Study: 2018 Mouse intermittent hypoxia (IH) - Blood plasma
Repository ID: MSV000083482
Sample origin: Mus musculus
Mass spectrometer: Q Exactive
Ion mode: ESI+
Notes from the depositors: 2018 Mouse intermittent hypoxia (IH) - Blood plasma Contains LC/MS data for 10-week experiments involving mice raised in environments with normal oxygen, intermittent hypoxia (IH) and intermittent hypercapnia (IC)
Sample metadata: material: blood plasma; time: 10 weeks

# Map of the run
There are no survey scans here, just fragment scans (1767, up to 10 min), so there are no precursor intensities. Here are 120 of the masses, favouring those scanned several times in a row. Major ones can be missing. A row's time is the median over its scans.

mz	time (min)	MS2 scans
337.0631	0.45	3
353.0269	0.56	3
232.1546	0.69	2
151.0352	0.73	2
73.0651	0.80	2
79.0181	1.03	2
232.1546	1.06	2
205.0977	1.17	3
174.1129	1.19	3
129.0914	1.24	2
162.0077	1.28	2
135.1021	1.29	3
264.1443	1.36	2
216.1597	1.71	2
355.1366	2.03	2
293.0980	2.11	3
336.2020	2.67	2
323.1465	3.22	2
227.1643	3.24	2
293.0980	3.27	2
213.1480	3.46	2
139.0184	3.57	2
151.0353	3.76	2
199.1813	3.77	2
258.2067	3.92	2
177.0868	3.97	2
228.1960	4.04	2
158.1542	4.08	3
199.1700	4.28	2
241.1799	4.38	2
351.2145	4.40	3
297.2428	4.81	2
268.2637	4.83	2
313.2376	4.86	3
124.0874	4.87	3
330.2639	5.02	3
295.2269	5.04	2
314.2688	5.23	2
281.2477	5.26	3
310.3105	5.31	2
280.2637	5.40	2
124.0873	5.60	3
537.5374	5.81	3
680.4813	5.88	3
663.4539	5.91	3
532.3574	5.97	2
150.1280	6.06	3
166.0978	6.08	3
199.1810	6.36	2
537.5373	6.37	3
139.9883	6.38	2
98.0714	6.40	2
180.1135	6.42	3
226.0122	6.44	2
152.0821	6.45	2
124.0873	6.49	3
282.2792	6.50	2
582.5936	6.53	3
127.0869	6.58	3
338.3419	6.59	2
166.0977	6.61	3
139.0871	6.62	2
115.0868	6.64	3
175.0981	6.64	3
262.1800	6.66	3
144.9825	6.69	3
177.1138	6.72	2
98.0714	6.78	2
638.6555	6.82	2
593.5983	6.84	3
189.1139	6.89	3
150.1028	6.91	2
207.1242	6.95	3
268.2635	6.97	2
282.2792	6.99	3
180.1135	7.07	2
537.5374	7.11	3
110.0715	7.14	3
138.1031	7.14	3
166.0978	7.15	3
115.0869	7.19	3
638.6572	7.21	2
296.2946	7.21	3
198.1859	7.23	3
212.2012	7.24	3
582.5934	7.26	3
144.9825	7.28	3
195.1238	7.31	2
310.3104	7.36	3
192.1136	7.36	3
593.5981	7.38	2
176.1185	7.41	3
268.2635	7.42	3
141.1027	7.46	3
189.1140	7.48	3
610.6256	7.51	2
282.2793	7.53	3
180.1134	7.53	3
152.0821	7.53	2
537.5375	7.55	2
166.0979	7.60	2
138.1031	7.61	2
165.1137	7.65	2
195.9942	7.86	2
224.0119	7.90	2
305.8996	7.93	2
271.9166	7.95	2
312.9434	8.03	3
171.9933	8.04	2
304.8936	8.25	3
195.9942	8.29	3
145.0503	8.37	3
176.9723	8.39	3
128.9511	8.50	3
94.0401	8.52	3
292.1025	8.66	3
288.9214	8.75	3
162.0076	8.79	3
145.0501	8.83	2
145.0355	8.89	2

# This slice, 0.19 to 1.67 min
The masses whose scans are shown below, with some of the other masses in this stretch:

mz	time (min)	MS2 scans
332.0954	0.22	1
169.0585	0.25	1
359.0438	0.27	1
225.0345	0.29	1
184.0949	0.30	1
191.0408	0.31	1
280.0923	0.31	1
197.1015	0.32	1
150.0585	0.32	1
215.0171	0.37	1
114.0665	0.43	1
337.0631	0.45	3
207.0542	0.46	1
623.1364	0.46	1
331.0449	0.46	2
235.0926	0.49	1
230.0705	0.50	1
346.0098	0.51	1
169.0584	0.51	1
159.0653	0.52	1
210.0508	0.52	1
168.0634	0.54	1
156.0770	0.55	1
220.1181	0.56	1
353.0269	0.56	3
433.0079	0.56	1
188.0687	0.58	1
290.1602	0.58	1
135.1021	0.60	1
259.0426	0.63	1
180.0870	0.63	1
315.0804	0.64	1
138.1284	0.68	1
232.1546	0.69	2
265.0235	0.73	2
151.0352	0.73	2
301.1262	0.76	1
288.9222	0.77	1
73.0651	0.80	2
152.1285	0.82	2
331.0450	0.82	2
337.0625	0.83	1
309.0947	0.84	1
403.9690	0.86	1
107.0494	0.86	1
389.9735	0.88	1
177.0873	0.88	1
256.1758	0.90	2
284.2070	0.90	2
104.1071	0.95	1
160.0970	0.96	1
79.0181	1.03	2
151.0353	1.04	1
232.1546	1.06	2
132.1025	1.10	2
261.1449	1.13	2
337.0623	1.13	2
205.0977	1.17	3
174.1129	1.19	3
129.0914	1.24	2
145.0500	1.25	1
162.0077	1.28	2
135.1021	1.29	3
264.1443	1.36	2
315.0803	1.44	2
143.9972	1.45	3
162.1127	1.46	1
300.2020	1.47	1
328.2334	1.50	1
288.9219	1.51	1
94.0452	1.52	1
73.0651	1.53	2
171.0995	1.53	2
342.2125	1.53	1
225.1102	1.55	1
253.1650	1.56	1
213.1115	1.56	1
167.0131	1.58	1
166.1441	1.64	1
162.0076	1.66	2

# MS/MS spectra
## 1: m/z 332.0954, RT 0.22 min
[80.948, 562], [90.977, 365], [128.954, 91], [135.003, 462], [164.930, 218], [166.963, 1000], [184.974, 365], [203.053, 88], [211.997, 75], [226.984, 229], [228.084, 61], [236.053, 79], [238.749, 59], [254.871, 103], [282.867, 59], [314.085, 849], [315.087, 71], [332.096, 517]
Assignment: Ion formula probably C11H19NNaO9+. Some main peaks are unassigned, so the spectrum may be mixed.

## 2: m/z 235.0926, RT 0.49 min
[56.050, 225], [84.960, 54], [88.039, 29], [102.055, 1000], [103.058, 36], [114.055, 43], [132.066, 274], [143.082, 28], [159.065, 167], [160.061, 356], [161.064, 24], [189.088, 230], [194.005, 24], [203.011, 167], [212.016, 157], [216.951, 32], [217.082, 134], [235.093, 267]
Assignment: [M+H]+ of C8H14N2O6; best candidate, uncertain: Ethylenediaminetriacetic acid, O=C(O)CNCCN(CC(=O)O)CC(=O)O. Estimated probability 0.69. Class: Carboxylic acids and derivatives.
Possible structures for C8H14N2O6 [M+H]+ (probability): Ethylenediaminetriacetic acid, O=C(O)CNCCN(CC(=O)O)CC(=O)O 0.69; not listed 0.31
Fragment ions: 56.050 C3H6N+ (loss of C5H9NO6); 102.055 C4H8NO2+ (loss of C4H7NO4); 114.055 C5H8NO2+ (loss of C3H7NO4); 132.066 C5H10NO3+ (loss of C3H5NO3); 159.065 C7H11O4+ (loss of CH4N2O2); 160.061 C6H10NO4+ (loss of C2H5NO2); 189.088 C7H13N2O4+ (loss of CH2O2); 217.082 C8H13N2O5+ (loss of H2O); 235.093 C8H15N2O6+ (precursor)

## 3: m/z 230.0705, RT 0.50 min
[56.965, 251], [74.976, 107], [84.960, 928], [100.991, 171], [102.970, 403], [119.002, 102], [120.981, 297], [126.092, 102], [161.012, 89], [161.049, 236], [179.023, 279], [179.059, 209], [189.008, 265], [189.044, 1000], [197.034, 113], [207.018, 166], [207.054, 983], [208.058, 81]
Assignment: Likely calcium adduct ion: CaC8H16NO4+. Estimated probability 0.73.

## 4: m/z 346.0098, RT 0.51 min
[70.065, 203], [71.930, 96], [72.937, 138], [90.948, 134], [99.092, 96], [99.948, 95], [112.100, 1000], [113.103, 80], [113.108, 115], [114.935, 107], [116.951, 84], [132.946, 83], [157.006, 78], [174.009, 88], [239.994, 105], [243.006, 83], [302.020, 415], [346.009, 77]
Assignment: Likely iron adduct ion: FeC10H14N2O8+. Estimated probability 0.67.

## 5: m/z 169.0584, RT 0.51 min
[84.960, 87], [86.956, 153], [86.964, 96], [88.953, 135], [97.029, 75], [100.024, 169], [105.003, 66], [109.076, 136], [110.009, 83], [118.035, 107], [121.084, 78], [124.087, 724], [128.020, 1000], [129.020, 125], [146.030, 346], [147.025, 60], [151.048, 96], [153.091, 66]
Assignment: The ion is C5H10N2NaO3+. This scan alone may not settle the call. Some main peaks are unassigned, so the spectrum may be mixed.

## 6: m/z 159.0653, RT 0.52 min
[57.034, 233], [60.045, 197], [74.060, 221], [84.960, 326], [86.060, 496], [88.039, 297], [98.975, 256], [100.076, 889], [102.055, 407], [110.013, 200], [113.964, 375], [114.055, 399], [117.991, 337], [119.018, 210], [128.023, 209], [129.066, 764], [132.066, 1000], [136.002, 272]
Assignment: Losses from the precursor: CH5N to 128.023. Low-mass fragments fit 129.066 C5H9N2O2+, 114.055 C5H8NO2+, 102.055 C4H8NO2+, 88.039 C3H6NO2+, 86.060 C4H8NO+, 57.034 C3H5O+.

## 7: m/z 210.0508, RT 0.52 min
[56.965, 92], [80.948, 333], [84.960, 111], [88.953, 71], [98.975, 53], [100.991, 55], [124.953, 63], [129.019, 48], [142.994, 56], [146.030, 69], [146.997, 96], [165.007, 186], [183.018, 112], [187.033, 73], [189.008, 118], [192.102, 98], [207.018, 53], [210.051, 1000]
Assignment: Low-mass fragments fit 129.019 C5H5O4+.

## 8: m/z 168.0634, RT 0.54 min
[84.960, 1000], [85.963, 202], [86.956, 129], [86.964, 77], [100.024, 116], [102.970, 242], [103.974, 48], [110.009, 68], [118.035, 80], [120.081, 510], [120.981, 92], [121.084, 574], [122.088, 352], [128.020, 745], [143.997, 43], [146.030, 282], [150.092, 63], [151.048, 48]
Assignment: No annotation.

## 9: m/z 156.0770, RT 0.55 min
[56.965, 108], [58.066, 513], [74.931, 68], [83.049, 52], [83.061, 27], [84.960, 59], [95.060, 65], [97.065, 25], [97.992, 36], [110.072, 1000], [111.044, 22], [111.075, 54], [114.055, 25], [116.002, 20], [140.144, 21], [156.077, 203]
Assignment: Likely histidine, NC(Cc1c[nH]cn1)C(=O)O (C6H9N3O2, [M+H]+). This scan alone may not settle the call. Estimated probability 0.84.
Possible structures for C6H9N3O2 [M+H]+ (probability): histidine, NC(Cc1c[nH]cn1)C(=O)O 0.84; not listed 0.16
Fragment ions: 58.066 C3H8N+ (loss of C3H2N2O2); 83.049 C5H7O+ (loss of CH3N3O); 95.060 C5H7N2+ (loss of CH3NO2); 110.072 C5H8N3+ histidine immonium; 156.077 C6H10N3O2+ (precursor)

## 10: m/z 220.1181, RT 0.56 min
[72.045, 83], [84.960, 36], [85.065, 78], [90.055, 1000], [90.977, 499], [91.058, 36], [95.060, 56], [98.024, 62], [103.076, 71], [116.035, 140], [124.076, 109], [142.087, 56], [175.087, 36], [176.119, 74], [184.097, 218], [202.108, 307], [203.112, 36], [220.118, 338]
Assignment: Likely pantothenic acid, CC(C)(CO)C(O)C(=O)NCCC(=O)O (C9H17NO5, [M+H]+). Estimated probability 0.84.
Possible structures for C9H17NO5 [M+H]+ (probability): pantothenic acid, CC(C)(CO)C(O)C(=O)NCCC(=O)O 0.84; not listed 0.16
Fragment ions: 72.045 C3H6NO+ (loss of C6H12O4); 85.065 C5H9O+ (loss of C4H9NO4); 90.055 C3H8NO2+ (loss of C6H10O3); 98.024 C4H4NO2+; 103.076 C5H11O2+ (loss of C4H7NO3); 116.035 C4H6NO3+ (loss of C5H12O2); 124.076 C7H10NO+; 142.087 C7H12NO2+ (loss of C2H6O3); 184.097 C9H14NO3+ (loss of 2 H2O); 202.108 C9H16NO4+ (loss of H2O); 220.118 C9H18NO5+ (precursor)

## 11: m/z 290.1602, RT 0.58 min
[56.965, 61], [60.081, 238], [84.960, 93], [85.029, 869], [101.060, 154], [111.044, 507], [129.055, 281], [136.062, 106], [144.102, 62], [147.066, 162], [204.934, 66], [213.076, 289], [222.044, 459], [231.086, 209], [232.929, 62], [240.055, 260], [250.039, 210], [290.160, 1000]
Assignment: Fragments are those of a acylcarnitine. Mass fits CAR 6:1;O2, C13H23NO6, as [M+H]+.
Fragment ions: 60.081 C3H10N+; 85.029 C4H5O2+; 101.060 C5H9O2+ (loss of C8H15NO4); 111.044 C6H7O2+ (loss of C7H17NO4); 129.055 C6H9O3+ (loss of C7H15NO3); 144.102 C7H14NO2+ (loss of C6H10O4); 147.066 C6H11O4+ (loss of C7H13NO2); 213.076 C10H13O5+; 231.086 C10H15O6+ (loss of C3H9N); 290.160 C13H24NO6+ (precursor)

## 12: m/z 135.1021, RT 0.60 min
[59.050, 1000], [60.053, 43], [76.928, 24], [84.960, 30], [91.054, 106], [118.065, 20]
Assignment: Ion C6H15O3+, likely [M+H]+ of C6H14O3; structure open. Estimated probability 0.96.
Possible structures for C6H14O3 [M+H]+ (probability): Diglyme, COCCOCCOC 0.44; poly(propylene glycol) macromolecule, CC(O)COC(C)CO 0.04; not listed 0.52
Fragment ions: 59.050 C3H7O+ (loss of C3H8O2)

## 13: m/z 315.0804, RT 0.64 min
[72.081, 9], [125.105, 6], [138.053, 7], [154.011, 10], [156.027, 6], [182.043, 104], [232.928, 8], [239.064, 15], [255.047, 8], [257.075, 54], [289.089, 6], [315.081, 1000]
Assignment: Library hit: EDTA; C10H16N2O8; [M+Na]+; O=C(O)CN(CCN(CC(=O)O)CC(=O)O)CC(=O)O.
Fragment ions: 72.081 C4H10N+; 138.053 C5H9NNaO2+ (loss of C5H7NO6); 154.011 C4H5NNaO4+ (loss of C6H11NO4); 156.027 C4H7NNaO4+ (loss of C6H9NO4); 182.043 C6H9NNaO4+ (loss of C4H7NO4); 239.064 C8H12N2NaO5+ (loss of C2H4O3); 257.075 C8H14N2NaO6+ (loss of C2H2O2); 315.081 C10H16N2NaO8+ (precursor)

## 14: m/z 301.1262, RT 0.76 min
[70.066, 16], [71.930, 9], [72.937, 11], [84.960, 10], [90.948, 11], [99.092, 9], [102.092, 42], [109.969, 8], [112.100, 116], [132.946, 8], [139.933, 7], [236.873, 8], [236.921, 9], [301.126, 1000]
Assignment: Low-mass fragments fit 102.092 C5H12NO+, 99.092 C5H11N2+, 70.066 C4H8N+.

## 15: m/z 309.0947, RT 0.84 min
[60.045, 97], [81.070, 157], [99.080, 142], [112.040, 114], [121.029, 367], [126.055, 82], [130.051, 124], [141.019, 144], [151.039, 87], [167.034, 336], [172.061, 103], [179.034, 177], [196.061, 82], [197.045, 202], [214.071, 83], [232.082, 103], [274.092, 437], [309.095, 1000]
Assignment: Likely calcium adduct ion: CaC7H22N2O7Na+. Estimated probability 0.53.

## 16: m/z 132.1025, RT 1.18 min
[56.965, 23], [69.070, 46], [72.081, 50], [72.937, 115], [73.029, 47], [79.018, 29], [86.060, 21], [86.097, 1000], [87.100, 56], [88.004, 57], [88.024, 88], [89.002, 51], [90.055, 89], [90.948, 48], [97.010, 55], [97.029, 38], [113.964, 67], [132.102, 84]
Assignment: Tentatively Isoleucine, CCC(C)C(N)C(=O)O or a related isomer (C6H13NO2, [M+H]+). Estimated probability 0.59. Class: Carboxylic acids and derivatives.
Fragment ions: 69.070 C5H9+ (loss of CH5NO2); 72.081 C4H10N+ (loss of C2H4O2); 73.029 C3H5O2+ (loss of C3H9N); 86.097 C5H12N+ (loss of CH2O2); 90.055 C3H8NO2+ (loss of C3H6); 132.102 C6H14NO2+ (precursor)

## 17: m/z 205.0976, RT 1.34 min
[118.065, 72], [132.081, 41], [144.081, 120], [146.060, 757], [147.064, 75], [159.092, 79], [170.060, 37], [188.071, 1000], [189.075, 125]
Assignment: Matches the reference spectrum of Tryptophan. Formula C11H12N2O2, ion [M+H]+, structure NC(Cc1c[nH]c2ccccc12)C(=O)O. The spectrum does not separate it from O=C(O)CNCc1c[nH]c2ccccc12.
Fragment ions: 118.065 C8H8N+ (loss of C3H5NO2); 132.081 C9H10N+ (loss of C2H3NO2); 144.081 C10H10N+ (loss of CH3NO2); 146.060 C9H8NO+ (loss of C2H5NO); 159.092 C10H11N2+ (loss of CH2O2); 170.060 C11H8NO+ (loss of H2O + NH3); 188.071 C11H10NO2+ (loss of NH3)

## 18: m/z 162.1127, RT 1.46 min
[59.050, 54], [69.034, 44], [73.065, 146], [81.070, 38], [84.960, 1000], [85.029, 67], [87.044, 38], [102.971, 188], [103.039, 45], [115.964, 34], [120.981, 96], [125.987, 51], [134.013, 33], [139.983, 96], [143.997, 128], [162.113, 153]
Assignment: The ion is C7H16NO3+. This scan alone may not settle the call. Some main peaks are unassigned, so the spectrum may be mixed.

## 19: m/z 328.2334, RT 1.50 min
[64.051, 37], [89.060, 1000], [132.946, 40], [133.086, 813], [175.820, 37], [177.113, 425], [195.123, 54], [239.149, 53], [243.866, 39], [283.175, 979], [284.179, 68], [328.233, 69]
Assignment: [M+NH4]+ of C14H30O7; best candidate, uncertain: CCOCCOCCOCCOCCOCCOCCO. Estimated probability 0.63. Class: Organooxygen compounds.
Possible structures for C14H30O7 [M+NH4]+ (probability): CCOCCOCCOCCOCCOCCOCCO 0.63; not listed 0.37
Fragment ions: 89.060 C4H9O2+; 133.086 C6H13O3+; 177.113 C8H17O4+; 195.123 C8H19O5+ (loss of C6H15NO2); 239.149 C10H23O6+ (loss of C4H11NO); 283.175 C12H27O7+ (loss of C2H7N); 328.233 C14H34NO7+ (precursor)

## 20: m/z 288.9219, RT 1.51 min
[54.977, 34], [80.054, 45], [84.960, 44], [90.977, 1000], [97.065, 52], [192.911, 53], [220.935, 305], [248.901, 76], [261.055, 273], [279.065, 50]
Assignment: Reads as inorganic or metal-containing ion. Estimated probability 0.80.

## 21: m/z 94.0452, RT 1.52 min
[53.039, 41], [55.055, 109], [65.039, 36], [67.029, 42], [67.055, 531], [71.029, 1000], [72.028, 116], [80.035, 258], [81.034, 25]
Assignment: Not annotated.

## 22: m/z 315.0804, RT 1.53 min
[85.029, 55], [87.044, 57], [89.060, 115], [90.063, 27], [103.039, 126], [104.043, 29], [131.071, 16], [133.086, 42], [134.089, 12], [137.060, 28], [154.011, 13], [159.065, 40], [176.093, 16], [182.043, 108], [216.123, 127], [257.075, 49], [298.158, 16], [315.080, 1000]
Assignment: The ion is C10H16N2NaO8+. Estimated probability 0.98.
Fragment ions: 85.029 C4H5O2+; 87.044 C4H7O2+; 89.060 C4H9O2+; 103.039 C4H7O3+; 131.071 C6H11O3+ (loss of C4H5N2NaO5); 133.086 C6H13O3+ (loss of C4H3N2NaO5); 137.060 C8H9O2+ (loss of C2H7N2NaO6); 154.011 C4H5NNaO4+ (loss of C6H11NO4); 159.065 C7H11O4+ (loss of C3H5N2NaO4); 176.093 C7H14NO4+ (loss of C3H2NNaO4); 182.043 C6H9NNaO4+ (loss of C4H7NO4); 257.075 C8H14N2NaO6+ (loss of C2H2O2); 315.080 C10H16N2NaO8+ (precursor)

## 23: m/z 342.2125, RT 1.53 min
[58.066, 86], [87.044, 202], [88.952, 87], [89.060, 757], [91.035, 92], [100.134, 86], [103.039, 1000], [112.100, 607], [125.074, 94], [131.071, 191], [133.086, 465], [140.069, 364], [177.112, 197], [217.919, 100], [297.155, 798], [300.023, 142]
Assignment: Ion C14H32NO8+, likely [M+NH4]+ of C14H28O8; structure open. Estimated probability 0.92.
Possible structures for C14H28O8 [M+NH4]+ (probability): CCOC(=O)COCCOCCOCCOCCOCCO 0.18; not listed 0.82
Fragment ions: 87.044 C4H7O2+; 89.060 C4H9O2+; 103.039 C4H7O3+; 131.071 C6H11O3+; 133.086 C6H13O3+; 177.112 C8H17O4+ (loss of C6H15NO4); 297.155 C12H25O8+ (loss of C2H7N)

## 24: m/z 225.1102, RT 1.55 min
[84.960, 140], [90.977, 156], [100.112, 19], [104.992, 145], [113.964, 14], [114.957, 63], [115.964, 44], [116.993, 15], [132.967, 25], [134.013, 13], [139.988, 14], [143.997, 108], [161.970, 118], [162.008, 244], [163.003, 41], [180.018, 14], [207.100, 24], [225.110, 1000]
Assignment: Ion formula probably C10H18NaO4+.

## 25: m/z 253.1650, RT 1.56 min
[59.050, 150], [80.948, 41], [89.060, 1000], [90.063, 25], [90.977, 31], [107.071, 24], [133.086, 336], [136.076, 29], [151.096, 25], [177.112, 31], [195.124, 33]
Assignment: Ion C11H25O6+, likely [M+H]+ of C11H24O6; structure open. Estimated probability 0.99.
Possible structures for C11H24O6 [M+H]+ (probability): CC(CO)OCCOCCOCCOCCO (in silico) 0.11; not listed 0.89
Fragment ions: 59.050 C3H7O+ (loss of C8H18O5); 89.060 C4H9O2+ (loss of C7H16O4); 133.086 C6H13O3+ (loss of C5H12O3)

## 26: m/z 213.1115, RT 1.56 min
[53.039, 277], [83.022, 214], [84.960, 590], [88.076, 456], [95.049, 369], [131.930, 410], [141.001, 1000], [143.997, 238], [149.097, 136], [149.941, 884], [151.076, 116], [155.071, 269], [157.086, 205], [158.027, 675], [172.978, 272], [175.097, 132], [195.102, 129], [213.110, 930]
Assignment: Losses from the precursor: H2O to 195.102, CH2O2 + H2O to 149.097. Low-mass fragments fit 157.086 C8H13O3+, 155.071 C8H11O3+, 149.097 C10H13O+, 95.049 C6H7O+, 88.076 C4H10NO+, 53.039 C4H5+.

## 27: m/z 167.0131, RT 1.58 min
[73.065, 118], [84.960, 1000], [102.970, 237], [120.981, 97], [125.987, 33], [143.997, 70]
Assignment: Reads as inorganic or metal-containing ion. Estimated probability 0.80.

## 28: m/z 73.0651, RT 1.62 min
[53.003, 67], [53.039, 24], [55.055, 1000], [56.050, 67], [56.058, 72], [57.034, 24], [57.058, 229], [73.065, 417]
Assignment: Ion C4H9O+, likely [M+H]+ of C4H8O; structure open. Estimated probability 0.93.
Possible structures for C4H8O [M+H]+ (probability): Tetrahydrofuran, C1CCOC1 0.34; Butanone, CCC(C)=O 0.08; 2-methylpropanal, CC(C)C=O 0.06; Cyclobutanol, OC1CCC1 0.03; not listed 0.49
Fragment ions: 55.055 C4H7+ (loss of H2O); 73.065 C4H9O+ (precursor)

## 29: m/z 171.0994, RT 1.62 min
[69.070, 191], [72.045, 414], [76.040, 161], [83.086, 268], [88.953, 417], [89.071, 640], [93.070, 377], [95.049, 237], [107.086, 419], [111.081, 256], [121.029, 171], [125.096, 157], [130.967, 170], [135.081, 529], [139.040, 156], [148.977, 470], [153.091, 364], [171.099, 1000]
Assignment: The ion is C7H16NaO3+. This ion alone may not settle the call.

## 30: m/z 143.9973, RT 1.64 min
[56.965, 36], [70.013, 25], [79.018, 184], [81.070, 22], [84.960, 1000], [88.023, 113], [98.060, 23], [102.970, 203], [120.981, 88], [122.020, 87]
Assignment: Reads as inorganic or metal-containing ion. This scan alone may not settle the call. Estimated probability 0.75.

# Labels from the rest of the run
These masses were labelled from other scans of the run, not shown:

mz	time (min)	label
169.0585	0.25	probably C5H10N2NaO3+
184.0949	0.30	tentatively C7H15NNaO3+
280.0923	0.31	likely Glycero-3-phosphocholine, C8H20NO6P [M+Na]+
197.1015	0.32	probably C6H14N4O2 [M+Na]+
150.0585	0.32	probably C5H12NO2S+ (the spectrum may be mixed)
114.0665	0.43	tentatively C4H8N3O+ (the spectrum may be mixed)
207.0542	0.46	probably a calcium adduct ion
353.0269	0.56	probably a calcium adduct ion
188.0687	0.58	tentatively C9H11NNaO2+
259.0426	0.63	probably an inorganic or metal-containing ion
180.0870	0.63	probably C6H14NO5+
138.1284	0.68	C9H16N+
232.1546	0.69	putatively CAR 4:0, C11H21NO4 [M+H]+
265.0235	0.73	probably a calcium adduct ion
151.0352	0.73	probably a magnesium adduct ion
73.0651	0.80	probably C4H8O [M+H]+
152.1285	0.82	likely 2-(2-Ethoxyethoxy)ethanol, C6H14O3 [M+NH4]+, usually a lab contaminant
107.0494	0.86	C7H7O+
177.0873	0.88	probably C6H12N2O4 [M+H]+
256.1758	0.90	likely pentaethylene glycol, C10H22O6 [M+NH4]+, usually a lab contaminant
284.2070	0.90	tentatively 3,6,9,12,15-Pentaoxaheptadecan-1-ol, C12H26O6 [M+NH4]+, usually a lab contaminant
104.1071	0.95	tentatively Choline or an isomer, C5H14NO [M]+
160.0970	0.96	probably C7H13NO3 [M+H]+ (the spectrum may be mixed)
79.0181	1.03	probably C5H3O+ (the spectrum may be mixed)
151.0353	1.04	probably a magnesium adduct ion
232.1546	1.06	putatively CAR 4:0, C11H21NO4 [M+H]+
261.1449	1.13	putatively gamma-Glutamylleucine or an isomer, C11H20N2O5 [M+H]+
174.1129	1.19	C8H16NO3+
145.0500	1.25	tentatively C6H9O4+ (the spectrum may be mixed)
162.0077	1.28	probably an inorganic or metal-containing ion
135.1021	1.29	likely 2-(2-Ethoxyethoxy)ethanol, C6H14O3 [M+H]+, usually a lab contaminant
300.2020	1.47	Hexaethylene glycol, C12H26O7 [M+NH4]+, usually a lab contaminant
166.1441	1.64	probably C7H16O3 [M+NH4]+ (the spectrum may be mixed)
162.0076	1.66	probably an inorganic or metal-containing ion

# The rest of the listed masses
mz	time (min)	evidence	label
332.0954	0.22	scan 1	tentatively C11H19NNaO9+ (the spectrum may be mixed)
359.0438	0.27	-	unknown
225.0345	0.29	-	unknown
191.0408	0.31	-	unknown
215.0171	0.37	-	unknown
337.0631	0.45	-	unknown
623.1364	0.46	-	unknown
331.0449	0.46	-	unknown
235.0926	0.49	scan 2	tentatively Ethylenediaminetriacetic acid, C8H14N2O6 [M+H]+
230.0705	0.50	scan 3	probably a calcium adduct ion
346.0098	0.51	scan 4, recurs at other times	probably an iron adduct ion (perhaps background, or a peak's tail)
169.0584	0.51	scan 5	probably C5H10N2NaO3+ (the spectrum may be mixed)
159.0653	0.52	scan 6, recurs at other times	unknown (perhaps background, or a peak's tail)
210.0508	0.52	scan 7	unknown
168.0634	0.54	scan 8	unknown
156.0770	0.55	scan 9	likely histidine, C6H9N3O2 [M+H]+
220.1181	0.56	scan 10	likely pantothenic acid, C9H17NO5 [M+H]+
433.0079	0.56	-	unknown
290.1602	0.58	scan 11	CAR 6:1;O2, C13H23NO6 [M+H]+
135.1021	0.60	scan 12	probably C6H14O3 [M+H]+
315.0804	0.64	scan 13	putatively EDTA, C10H16N2O8 [M+Na]+, usually a lab contaminant
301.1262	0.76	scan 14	unknown
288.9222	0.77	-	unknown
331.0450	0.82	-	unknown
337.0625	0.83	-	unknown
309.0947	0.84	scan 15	probably a calcium adduct ion
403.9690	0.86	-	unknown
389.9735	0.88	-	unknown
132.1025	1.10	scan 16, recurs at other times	tentatively Isoleucine or an isomer, C6H13NO2 [M+H]+ (perhaps background, or a peak's tail)
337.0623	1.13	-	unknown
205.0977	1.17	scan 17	putatively Tryptophan or an isomer, C11H12N2O2 [M+H]+
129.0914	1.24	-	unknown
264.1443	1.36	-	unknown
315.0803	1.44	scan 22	C10H16N2NaO8+
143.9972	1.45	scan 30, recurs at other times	probably an inorganic or metal-containing ion (perhaps background, or a peak's tail)
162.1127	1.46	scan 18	probably C7H16NO3+ (the spectrum may be mixed)
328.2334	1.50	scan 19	tentatively CCOCCOCCOCCOCCOCCOCCO, C14H30O7 [M+NH4]+, usually a lab contaminant
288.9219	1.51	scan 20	probably an inorganic or metal-containing ion
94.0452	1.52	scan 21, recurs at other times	unknown (perhaps background, or a peak's tail)
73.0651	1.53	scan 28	probably C4H8O [M+H]+
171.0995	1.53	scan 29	probably C7H16NaO3+
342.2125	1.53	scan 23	probably C14H28O8 [M+NH4]+
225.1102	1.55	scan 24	tentatively C10H18NaO4+
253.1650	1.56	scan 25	probably C11H24O6 [M+H]+
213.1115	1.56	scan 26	unknown
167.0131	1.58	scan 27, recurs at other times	probably an inorganic or metal-containing ion (perhaps background, or a peak's tail)